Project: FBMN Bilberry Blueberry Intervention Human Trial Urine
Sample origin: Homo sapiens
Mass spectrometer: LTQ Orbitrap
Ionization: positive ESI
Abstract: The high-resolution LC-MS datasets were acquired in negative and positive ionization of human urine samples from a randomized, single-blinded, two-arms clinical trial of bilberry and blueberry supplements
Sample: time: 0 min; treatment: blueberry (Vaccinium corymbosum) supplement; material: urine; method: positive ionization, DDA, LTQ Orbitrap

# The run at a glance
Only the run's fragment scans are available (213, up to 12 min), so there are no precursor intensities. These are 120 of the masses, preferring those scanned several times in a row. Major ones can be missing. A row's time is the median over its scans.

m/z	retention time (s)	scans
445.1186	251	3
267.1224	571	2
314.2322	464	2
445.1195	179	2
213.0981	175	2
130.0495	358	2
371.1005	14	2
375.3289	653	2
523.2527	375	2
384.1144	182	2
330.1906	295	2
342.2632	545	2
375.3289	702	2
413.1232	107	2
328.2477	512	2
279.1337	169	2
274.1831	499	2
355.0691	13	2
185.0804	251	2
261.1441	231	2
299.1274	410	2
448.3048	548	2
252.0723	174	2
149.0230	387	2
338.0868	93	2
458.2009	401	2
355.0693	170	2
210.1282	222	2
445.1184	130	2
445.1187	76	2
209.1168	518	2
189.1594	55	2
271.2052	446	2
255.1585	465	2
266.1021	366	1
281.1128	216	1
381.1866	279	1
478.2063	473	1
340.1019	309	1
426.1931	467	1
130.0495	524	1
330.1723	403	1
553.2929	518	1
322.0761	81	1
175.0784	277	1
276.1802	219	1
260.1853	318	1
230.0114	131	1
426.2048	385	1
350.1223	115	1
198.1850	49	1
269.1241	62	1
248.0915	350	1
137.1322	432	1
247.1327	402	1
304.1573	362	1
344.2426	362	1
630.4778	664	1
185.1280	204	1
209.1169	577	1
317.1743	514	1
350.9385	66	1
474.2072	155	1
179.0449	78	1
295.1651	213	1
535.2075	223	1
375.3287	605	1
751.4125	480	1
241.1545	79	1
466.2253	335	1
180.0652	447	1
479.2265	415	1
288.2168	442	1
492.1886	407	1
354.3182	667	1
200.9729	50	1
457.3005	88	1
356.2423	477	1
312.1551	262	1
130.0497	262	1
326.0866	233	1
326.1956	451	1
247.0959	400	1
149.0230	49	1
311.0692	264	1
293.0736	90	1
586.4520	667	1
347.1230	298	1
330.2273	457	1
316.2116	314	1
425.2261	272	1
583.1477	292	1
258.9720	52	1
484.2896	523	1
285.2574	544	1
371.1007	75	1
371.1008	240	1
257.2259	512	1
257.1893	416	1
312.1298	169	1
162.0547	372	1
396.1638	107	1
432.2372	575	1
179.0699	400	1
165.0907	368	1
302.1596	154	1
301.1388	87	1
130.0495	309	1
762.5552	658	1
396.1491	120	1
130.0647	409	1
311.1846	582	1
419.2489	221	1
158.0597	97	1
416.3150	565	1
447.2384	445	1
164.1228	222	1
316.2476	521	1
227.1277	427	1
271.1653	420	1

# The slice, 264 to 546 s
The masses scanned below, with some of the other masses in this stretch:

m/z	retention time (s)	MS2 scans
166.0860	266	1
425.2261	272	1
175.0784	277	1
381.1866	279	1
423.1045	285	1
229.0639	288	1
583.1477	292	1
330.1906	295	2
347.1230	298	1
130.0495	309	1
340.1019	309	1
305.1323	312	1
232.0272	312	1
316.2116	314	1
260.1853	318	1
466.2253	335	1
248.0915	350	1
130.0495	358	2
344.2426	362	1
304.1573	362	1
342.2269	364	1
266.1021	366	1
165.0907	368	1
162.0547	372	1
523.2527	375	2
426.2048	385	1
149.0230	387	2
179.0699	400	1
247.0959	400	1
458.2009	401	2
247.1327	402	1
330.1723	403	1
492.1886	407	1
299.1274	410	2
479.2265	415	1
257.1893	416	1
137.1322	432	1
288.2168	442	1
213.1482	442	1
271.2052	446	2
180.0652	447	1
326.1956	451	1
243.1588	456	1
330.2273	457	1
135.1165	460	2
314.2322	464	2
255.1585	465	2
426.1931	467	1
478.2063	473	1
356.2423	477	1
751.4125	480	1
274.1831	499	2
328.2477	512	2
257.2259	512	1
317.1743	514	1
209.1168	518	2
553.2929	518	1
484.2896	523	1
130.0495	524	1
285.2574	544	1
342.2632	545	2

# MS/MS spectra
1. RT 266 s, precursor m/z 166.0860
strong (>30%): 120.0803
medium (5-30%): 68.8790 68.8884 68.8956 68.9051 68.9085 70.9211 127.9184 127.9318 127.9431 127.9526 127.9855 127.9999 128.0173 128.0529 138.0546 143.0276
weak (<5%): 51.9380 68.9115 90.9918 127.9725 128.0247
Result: C9H12NO2+; most likely C9H11NO2 as [M+H]+. No structure assigned.
Peaks:
  138.0546 C7H8NO2+
  120.0803 C8H10N+

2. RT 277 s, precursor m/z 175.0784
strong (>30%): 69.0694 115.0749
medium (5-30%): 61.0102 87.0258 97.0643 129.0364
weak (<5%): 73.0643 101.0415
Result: The ion is C8H15O2S+.
Peaks:
  129.0364 C6H9OS+
  115.0749 C6H11O2+
  101.0415 C5H9S+
  97.0643 C6H9O+
  87.0258 C4H7S+
  73.0643 C4H9O+
  69.0694 C5H9+
  61.0102 C2H5S+

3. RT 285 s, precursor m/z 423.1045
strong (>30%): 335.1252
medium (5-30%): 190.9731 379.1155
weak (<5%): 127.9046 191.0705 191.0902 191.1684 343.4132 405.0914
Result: The ion is C21H20NaO8+.
Peaks:
  379.1155 C20H20NaO6+
  335.1252 C19H20NaO4+
  191.0705 C11H11O3+

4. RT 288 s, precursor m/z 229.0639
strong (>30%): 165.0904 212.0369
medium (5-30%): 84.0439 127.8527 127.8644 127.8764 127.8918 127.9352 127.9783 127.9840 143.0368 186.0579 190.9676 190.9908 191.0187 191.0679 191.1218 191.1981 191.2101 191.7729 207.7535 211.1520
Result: Best ion formula, uncertain: C9H13N2O3S+. Some main peaks are unassigned, so the spectrum may be mixed.

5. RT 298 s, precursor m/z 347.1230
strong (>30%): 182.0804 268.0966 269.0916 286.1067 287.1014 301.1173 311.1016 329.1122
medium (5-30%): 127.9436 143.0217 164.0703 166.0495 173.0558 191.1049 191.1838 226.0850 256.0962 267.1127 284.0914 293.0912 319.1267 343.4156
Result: C17H19N2O6+; most likely C17H18N2O6 as [M+H]+. No structure assigned.
Peaks:
  329.1122 C17H17N2O5+
  311.1016 C17H15N2O4+
  301.1173 C16H17N2O4+
  293.0912 C17H13N2O3+
  287.1014 C15H15N2O4+
  286.1067 C16H16NO4+
  284.0914 C16H14NO4+
  269.0916 C15H13N2O3+
  268.0966 C16H14NO3+
  267.1127 C16H15N2O2+
  256.0962 C15H14NO3+
  226.0850 C14H12NO2+
  182.0804 C9H12NO3+
  173.0558 C6H9N2O4+
  166.0495 C8H8NO3+
  164.0703 C9H10NO2+

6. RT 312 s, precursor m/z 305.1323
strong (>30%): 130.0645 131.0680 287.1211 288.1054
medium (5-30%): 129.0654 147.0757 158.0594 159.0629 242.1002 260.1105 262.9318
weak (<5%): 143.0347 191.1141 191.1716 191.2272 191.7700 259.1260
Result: Best ion formula, uncertain: C15H18N3O4+. What was isolated is the M+1 isotope of that ion.

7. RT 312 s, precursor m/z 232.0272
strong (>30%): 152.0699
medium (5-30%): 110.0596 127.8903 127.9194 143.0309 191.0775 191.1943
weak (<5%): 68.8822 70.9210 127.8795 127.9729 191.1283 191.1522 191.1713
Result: Tentatively Paracetamol sulfate, CC(=O)Nc1ccc(OS(=O)(=O)O)cc1 (C8H9NO5S, [M+H]+).
Peaks:
  152.0699 C8H10NO2+
  110.0596 C6H8NO+
Candidates for C8H9NO5S [M+H]+, with the chance of each:
  0.61 Paracetamol sulfate, CC(=O)Nc1ccc(OS(=O)(=O)O)cc1
  0.08 acetyl-(4-hydroxyphenyl)sulfamic acid, CC(=O)N(c1ccc(O)cc1)S(=O)(=O)O
  0.31 not listed

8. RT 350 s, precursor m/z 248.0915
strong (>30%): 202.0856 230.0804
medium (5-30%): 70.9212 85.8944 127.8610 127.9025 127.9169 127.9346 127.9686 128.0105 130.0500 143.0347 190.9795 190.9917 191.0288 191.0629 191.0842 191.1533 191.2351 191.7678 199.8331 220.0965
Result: The ion is C13H14NO4+.
Peaks:
  230.0804 C13H12NO3+
  220.0965 C12H14NO3+
  202.0856 C12H12NO2+
  130.0500 C5H8NO3+
  128.0105 C5H4O4+•

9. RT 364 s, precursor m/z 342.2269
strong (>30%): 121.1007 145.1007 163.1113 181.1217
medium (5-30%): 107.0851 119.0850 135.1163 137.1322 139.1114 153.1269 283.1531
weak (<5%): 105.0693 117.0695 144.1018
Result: The ion is C18H32NO5+.
Peaks:
  283.1531 C15H23O5+
  181.1217 C11H17O2+
  163.1113 C11H15O+
  153.1269 C10H17O+
  145.1007 C11H13+
  144.1018 C7H14NO2+
  139.1114 C9H15O+
  137.1322 C10H17+
  135.1163 C10H15+
  121.1007 C9H13+
  119.0850 C9H11+
  117.0695 C9H9+
  107.0851 C8H11+
  105.0693 C8H9+

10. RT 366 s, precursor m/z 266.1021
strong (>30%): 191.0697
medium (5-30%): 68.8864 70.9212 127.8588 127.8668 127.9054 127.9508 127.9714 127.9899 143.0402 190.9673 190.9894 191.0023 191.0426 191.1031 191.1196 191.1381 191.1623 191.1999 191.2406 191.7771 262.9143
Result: Best ion formula, uncertain: C13H16NO5+. Some main peaks are unassigned, so the spectrum may be mixed.

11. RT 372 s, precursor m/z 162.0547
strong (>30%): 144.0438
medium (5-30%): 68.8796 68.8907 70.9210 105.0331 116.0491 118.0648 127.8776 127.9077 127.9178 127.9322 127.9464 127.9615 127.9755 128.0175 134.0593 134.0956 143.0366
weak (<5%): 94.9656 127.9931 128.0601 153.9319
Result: C9H8NO2+; most likely C9H7NO2 as [M+H]+. No structure assigned.
Peaks:
  144.0438 C9H6NO+
  134.0593 C8H8NO+
  118.0648 C8H8N+
  116.0491 C8H6N+
  105.0331 C7H5O+
Candidates for C9H7NO2 [M+H]+, with the chance of each:
  0.07 2,8-Quinolinediol, O=c1ccc2cccc(O)c2[nH]1
  0.03 3H-indole-7-carboxylic acid, O=C(O)c1cccc2c1N=CC2
  0.03 Quinoline-4,8-diol, Oc1ccnc2c(O)cccc12
  0.87 not listed

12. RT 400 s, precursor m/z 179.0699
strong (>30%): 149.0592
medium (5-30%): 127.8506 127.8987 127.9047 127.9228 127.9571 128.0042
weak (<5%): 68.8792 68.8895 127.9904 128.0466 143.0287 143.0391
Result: C10H11O3+; most likely C10H10O3 as [M+H]+. No structure assigned.
Peaks:
  149.0592 C9H9O2+

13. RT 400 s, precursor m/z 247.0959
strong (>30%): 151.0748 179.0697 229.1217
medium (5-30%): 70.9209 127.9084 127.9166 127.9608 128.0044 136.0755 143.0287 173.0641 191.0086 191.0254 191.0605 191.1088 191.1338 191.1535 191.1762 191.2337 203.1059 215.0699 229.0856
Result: Best ion formula, uncertain: C14H15O4+.
Peaks:
  229.0856 C14H13O3+
  215.0699 C13H11O3+
  203.1059 C13H15O2+
  179.0697 C10H11O3+
  151.0748 C9H11O2+

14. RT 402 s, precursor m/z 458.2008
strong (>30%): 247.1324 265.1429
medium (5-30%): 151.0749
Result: C21H32NO10+; most likely C21H28O10 as [M+NH4]+. No structure assigned. Class: Organooxygen compounds.
Peaks:
  265.1429 C15H21O4+
  247.1324 C15H19O3+
  151.0749 C9H11O2+
Candidates for C21H28O10 [M+NH4]+, with the chance of each:
  0.19 gamma-CEHC glucuronide, Cc1c(OC2OC(C(=O)O)C(O)C(O)C2O)cc2c(c1C)OC(C)(CCC(=O)O)CC2
  0.81 not listed

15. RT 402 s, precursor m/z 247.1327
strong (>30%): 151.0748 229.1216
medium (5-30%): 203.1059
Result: The ion is C15H19O3+. Possibly formed in the source.
Peaks:
  229.1216 C15H17O2+
  203.1059 C13H15O2+
  151.0748 C9H11O2+

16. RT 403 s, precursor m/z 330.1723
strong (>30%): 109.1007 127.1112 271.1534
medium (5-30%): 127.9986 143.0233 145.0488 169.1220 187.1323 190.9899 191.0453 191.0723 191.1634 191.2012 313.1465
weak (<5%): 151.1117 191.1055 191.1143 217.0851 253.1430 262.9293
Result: Best ion formula, uncertain: C16H28NO4S+. A better scan would help confirm this.
Peaks:
  313.1465 C16H25O4S+
  253.1430 C14H21O4+
  191.1634 C10H23O3+
  191.1055 C12H15O2+
  191.0723 C8H15O3S+
  187.1323 C10H19O3+
  169.1220 C10H17O2+
  151.1117 C10H15O+
  145.0488 C6H9O4+
  127.1112 C8H15O+
  109.1007 C8H13+

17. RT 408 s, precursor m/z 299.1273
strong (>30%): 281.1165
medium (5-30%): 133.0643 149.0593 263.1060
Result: The ion is C18H19O4+.
Peaks:
  281.1165 C18H17O3+
  263.1060 C18H15O2+
  149.0593 C9H9O2+
  133.0643 C9H9O+

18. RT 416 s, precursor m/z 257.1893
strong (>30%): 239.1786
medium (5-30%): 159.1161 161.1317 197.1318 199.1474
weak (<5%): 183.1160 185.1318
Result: The ion is C18H25O+.
Peaks:
  239.1786 C18H23+
  199.1474 C15H19+
  197.1318 C15H17+
  185.1318 C14H17+
  183.1160 C14H15+
  161.1317 C12H17+
  159.1161 C12H15+

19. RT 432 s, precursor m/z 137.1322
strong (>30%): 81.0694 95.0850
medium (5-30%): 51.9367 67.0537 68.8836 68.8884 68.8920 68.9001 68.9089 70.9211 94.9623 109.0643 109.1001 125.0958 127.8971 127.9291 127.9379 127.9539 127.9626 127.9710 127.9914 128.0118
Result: The ion is C10H17+.
Peaks:
  109.1001 C8H13+
  95.0850 C7H11+
  81.0694 C6H9+
  67.0537 C5H7+
Candidates for C10H16 [M+H]+, with the chance of each:
  0.07 Camphene, C=C1C2CCC(C2)C1(C)C
  0.07 sabinene, C=C1CCC2(C(C)C)CC12
  0.05 CC1=CCC(C(C)C)C=C1
  0.81 not listed

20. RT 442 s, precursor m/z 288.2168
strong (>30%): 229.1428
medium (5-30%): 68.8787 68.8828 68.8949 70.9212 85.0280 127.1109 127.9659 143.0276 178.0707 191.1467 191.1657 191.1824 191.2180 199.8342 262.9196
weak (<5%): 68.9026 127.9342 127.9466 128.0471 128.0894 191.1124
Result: The ion is C15H30NO4+. Class: Fatty Acyls.
Peaks:
  229.1428 C12H21O4+
  127.1109 C8H15O+
  85.0280 C4H5O2+

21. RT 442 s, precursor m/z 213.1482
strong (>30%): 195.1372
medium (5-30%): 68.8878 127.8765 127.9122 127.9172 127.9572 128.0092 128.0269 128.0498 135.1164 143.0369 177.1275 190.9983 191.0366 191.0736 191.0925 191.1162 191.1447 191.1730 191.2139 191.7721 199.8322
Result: The ion is C12H21O3+.
Peaks:
  195.1372 C12H19O2+
  177.1275 C12H17O+
  135.1164 C10H15+
Candidates for C12H20O3 [M+H]+, with the chance of each:
  0.21 Dihydrojasmonic Acid, CCCCCC1C(=O)CCC1CC(=O)O
  0.79 not listed

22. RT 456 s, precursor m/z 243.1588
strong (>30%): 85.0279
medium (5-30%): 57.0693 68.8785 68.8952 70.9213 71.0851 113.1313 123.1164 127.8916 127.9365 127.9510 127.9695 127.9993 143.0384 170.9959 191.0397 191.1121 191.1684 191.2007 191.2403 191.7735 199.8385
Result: The ion is C13H23O4+.
Peaks:
  123.1164 C9H15+
  113.1313 C8H17+
  85.0279 C4H5O2+
  71.0851 C5H11+
  57.0693 C4H9+

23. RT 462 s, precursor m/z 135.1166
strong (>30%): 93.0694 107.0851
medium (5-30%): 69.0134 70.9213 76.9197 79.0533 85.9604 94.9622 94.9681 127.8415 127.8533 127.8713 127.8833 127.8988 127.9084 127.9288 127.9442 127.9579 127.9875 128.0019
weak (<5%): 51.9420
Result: The ion is C10H15+. Possibly formed in the source.
Peaks:
  107.0851 C8H11+
  93.0694 C7H9+
  79.0533 C6H7+

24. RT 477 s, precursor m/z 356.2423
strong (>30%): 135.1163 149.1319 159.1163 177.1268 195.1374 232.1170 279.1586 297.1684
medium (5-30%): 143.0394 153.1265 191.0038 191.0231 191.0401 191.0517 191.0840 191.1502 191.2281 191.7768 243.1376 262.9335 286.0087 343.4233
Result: The ion is C19H34NO5+.
Peaks:
  297.1684 C16H25O5+
  279.1586 C16H23O4+
  243.1376 C16H19O2+
  232.1170 C10H18NO5+
  195.1374 C12H19O2+
  177.1268 C12H17O+
  159.1163 C12H15+
  153.1265 C10H17O+
  149.1319 C11H17+
  135.1163 C10H15+

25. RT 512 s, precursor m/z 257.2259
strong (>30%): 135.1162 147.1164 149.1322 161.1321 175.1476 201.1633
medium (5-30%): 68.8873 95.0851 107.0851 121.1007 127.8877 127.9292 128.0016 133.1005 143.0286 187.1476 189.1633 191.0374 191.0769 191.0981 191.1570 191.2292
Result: The ion is C19H29+.
Peaks:
  201.1633 C15H21+
  189.1633 C14H21+
  187.1476 C14H19+
  175.1476 C13H19+
  161.1321 C12H17+
  149.1322 C11H17+
  147.1164 C11H15+
  135.1162 C10H15+
  133.1005 C10H13+
  121.1007 C9H13+
  107.0851 C8H11+
  95.0851 C7H11+

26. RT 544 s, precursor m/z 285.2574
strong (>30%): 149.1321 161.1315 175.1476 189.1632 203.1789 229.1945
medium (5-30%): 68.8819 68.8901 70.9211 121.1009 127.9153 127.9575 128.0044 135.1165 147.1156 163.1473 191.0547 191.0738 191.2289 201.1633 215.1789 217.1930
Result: The ion is C21H33+.
Peaks:
  229.1945 C17H25+
  215.1789 C16H23+
  203.1789 C15H23+
  201.1633 C15H21+
  189.1632 C14H21+
  175.1476 C13H19+
  163.1473 C12H19+
  161.1315 C12H17+
  149.1321 C11H17+
  147.1156 C11H15+
  135.1165 C10H15+
  121.1009 C9H13+

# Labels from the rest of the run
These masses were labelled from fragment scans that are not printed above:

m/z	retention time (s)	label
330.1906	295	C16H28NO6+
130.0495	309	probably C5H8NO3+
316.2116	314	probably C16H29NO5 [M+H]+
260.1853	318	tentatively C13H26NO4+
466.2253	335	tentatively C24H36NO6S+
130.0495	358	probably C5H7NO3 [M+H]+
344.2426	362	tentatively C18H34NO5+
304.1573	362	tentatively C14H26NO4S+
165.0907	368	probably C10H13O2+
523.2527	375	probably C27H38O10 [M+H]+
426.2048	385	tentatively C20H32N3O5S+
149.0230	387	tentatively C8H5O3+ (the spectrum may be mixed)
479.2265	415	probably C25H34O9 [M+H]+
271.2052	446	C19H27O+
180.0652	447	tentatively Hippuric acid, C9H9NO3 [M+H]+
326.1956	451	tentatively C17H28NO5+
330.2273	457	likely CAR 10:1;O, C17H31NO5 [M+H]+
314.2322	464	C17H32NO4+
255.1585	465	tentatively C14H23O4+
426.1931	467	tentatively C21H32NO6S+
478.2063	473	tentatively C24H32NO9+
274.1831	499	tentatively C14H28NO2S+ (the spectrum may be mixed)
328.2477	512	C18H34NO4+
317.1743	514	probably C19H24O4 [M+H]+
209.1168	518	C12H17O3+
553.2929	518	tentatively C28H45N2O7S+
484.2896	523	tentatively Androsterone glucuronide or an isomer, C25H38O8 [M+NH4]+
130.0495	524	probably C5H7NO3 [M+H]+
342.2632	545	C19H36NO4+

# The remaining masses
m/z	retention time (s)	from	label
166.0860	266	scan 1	probably C9H11NO2 [M+H]+
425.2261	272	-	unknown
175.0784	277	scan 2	C8H15O2S+
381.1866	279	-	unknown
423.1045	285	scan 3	C21H20NaO8+
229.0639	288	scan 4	tentatively C9H13N2O3S+ (the spectrum may be mixed)
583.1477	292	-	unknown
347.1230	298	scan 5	probably C17H18N2O6 [M+H]+
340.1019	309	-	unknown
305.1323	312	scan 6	perhaps an isotope peak of C15H18N3O4+
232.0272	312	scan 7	tentatively Paracetamol sulfate, C8H9NO5S [M+H]+
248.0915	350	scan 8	C13H14NO4+
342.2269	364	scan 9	C18H32NO5+
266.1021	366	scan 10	tentatively C13H16NO5+ (the spectrum may be mixed)
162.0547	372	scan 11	probably C9H7NO2 [M+H]+
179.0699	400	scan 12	probably C10H10O3 [M+H]+
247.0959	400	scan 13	tentatively C14H15O4+
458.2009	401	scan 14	probably C21H28O10 [M+NH4]+
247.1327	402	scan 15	C15H19O3+
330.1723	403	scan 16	tentatively C16H28NO4S+
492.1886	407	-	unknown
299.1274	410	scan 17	C18H19O4+
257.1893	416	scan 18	C18H25O+
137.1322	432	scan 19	C10H17+
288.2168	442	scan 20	C15H30NO4+
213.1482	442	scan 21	C12H21O3+
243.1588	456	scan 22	C13H23O4+
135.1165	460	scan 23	C10H15+
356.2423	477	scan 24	C19H34NO5+
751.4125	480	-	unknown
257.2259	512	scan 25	C19H29+
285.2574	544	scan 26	C21H33+